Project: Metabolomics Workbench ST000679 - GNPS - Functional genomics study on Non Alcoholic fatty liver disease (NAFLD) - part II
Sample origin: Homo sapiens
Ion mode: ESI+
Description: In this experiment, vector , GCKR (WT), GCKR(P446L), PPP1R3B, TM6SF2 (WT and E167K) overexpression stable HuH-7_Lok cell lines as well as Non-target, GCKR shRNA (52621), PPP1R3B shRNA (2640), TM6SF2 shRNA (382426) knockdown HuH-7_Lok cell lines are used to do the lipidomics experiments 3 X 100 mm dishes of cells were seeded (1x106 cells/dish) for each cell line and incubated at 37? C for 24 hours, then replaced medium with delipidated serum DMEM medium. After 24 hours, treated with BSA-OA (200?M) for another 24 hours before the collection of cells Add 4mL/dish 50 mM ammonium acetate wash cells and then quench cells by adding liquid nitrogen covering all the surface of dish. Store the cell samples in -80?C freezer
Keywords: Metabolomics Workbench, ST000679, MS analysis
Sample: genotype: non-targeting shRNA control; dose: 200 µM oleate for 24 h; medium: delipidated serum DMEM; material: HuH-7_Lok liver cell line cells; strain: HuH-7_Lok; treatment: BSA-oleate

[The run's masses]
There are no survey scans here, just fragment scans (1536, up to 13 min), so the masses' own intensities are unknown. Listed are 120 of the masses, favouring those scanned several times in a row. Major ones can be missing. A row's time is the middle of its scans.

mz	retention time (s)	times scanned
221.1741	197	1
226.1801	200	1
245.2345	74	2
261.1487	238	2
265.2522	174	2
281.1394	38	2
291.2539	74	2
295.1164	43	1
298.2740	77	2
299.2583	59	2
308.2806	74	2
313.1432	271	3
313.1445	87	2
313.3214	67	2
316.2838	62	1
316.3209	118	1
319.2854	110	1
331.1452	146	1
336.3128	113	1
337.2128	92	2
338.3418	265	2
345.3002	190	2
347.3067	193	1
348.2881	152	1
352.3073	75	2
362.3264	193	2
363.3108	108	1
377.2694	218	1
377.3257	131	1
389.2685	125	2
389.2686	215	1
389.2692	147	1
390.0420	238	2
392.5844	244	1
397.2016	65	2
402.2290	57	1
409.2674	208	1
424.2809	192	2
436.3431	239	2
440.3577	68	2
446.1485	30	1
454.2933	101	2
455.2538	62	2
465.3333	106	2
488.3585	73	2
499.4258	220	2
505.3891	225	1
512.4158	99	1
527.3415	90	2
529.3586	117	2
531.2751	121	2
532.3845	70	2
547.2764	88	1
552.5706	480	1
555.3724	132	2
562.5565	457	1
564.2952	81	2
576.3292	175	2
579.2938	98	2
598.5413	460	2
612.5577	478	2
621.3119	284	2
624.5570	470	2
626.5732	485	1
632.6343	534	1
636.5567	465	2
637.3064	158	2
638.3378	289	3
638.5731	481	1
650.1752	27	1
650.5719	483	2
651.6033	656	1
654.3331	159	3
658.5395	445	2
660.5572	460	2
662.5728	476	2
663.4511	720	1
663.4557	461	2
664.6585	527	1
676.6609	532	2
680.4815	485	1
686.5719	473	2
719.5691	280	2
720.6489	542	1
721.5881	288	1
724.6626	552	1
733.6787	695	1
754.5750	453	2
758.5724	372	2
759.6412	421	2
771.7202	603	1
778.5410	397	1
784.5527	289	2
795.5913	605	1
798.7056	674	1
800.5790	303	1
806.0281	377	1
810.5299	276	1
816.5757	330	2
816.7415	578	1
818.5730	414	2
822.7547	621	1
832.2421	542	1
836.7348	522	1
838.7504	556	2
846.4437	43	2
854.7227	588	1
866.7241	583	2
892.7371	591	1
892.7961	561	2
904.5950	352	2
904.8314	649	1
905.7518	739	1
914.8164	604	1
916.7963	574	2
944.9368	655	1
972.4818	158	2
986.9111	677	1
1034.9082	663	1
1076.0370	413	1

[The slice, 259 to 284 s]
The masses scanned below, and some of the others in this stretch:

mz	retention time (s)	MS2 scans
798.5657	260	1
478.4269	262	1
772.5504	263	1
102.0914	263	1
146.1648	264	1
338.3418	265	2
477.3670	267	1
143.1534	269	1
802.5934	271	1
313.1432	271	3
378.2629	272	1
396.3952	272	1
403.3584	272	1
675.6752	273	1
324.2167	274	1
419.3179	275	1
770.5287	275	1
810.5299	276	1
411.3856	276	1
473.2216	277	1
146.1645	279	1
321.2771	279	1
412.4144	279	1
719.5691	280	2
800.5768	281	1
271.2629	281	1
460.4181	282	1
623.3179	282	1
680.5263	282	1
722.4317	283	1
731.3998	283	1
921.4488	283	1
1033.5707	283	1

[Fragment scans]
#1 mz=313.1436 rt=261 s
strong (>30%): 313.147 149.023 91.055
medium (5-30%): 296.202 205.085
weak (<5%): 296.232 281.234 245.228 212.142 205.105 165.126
[M+H]+ of C19H20O4; probably Benzyl butyl phthalate, CCCCOC(=O)c1ccccc1C(=O)OCc1ccccc1 or a near isomer. Likely class: Benzene and substituted derivatives.
Ranked candidates for C19H20O4 [M+H]+: Benzyl butyl phthalate, CCCCOC(=O)c1ccccc1C(=O)OCc1ccccc1 0.45; not listed 0.55
Peak assignments: 91.055: C7H7+; 149.023: C8H5O3+; 313.147: precursor

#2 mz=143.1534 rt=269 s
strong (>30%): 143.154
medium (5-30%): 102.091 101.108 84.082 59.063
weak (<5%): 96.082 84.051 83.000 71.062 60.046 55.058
Likely formula C8H18N2 ([M+H]+, ion C8H19N2+).

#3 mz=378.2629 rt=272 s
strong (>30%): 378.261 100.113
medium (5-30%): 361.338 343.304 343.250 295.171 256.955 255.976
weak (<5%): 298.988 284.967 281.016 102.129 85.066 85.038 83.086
Small ions: 100.113 C6H14N+, 85.066 C5H9O+, 83.086 C6H11+.

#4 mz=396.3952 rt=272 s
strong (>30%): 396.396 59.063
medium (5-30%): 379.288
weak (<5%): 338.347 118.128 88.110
Ion formula probably C24H50N3O+. This ion alone may not settle the call. Much of the strong signal is not assigned to this ion.

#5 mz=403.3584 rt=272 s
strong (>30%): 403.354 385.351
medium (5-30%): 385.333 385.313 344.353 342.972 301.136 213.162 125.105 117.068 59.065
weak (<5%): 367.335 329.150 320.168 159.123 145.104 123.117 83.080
Likely formula C27H46O2 ([M+H]+, ion C27H47O2+).

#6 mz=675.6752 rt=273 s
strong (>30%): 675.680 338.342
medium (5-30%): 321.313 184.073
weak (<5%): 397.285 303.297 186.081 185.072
The ion is C44H87N2O2+.
Peak assignments: 321.313: C22H41O+; 338.342: C22H44NO+; 675.680: precursor

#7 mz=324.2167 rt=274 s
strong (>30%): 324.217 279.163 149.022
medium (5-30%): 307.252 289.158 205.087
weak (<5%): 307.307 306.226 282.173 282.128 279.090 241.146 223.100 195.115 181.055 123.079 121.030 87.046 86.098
Ion formula probably C18H30NO4+. This scan alone may not settle the call.

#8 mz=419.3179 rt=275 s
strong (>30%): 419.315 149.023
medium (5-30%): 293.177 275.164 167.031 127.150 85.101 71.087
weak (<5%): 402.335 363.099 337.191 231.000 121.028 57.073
Small ions: 85.101 C6H13+. Candidate ion formulas, none certain: C26H43O4+ 0.29. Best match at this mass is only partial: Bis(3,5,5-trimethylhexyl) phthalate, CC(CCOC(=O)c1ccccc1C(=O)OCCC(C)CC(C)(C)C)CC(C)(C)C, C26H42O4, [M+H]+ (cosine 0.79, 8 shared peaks).

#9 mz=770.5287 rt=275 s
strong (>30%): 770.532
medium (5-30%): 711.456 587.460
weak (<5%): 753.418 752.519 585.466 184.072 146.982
Ion formula probably C40H78NNaO9P+. This ion alone may not settle the call.
Peak assignments: 711.456: C37H69NaO9P+; 752.519: C40H76NNaO8P+; 770.532: precursor

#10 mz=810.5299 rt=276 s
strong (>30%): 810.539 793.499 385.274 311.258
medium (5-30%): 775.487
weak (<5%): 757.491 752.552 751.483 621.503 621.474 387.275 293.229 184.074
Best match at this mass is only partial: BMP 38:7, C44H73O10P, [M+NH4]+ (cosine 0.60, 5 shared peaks).

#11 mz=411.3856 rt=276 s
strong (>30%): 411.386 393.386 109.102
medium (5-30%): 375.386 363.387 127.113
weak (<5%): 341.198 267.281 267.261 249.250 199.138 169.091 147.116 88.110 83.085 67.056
Ion formula probably C26H51O3+. This scan alone may not settle the call.

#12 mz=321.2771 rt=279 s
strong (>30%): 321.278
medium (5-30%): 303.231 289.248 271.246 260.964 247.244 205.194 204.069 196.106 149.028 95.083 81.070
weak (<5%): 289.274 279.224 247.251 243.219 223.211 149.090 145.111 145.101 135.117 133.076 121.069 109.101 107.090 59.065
A weak lead: FA 20:3 methyl ester, C21H36O2, [M+H]+.

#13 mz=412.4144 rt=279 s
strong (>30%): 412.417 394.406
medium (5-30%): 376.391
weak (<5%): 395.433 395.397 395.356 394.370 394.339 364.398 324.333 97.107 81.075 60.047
Likely formula C26H53NO2 ([M+H]+, ion C26H54NO2+). This scan alone may not settle the call.
Peak assignments: 394.406: C26H52NO+; 412.417: precursor

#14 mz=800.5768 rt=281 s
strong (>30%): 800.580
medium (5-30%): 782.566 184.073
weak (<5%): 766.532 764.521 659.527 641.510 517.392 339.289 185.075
A weak lead: PC 36:3;O, C44H82NO9P, [M+H]+.
Peak assignments: 184.073: C5H15NO4P+; 659.527: C41H71O6+; 782.566: C44H81NO8P+; 800.580: precursor

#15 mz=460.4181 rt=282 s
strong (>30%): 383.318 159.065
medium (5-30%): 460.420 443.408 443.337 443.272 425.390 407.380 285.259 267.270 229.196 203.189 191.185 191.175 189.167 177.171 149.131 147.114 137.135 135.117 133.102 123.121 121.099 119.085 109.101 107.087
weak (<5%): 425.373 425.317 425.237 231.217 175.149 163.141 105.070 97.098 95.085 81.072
Ion formula probably C30H54NO2+. This scan alone may not settle the call.

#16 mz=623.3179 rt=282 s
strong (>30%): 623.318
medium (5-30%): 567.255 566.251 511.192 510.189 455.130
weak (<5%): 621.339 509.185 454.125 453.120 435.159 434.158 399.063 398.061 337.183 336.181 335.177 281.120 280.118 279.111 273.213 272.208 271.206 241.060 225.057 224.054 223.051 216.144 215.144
Ion formula probably C33H51O7P2+. What was isolated is the M+2 isotope of that ion.

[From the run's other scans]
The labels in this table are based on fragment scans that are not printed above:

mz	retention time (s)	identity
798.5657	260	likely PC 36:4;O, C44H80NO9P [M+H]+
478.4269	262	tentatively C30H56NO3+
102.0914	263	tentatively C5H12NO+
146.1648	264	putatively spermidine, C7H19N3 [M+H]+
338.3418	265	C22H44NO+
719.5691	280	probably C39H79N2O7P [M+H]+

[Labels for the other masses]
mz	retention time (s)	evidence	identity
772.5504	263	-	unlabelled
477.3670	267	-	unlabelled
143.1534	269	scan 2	probably C8H18N2 [M+H]+
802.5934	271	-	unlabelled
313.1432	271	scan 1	likely Benzyl butyl phthalate or an isomer, C19H20O4 [M+H]+, usually a lab contaminant
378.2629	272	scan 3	unlabelled
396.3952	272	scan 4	tentatively C24H50N3O+ (the spectrum may be mixed)
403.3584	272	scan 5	probably C27H46O2 [M+H]+
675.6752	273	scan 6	C44H87N2O2+
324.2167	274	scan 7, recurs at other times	tentatively C18H30NO4+ (perhaps background, or a peak's tail)
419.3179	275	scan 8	unlabelled
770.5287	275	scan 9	tentatively C40H78NNaO9P+
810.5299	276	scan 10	unlabelled
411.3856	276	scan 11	tentatively C26H51O3+
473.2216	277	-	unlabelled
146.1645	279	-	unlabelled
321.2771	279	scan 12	tentatively FA 20:3 methyl ester, C21H36O2 [M+H]+
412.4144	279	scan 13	probably C26H53NO2 [M+H]+
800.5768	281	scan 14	tentatively PC 36:3;O, C44H82NO9P [M+H]+
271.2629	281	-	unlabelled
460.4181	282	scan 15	tentatively C30H54NO2+
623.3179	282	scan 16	perhaps an isotope peak of C33H51O7P2+
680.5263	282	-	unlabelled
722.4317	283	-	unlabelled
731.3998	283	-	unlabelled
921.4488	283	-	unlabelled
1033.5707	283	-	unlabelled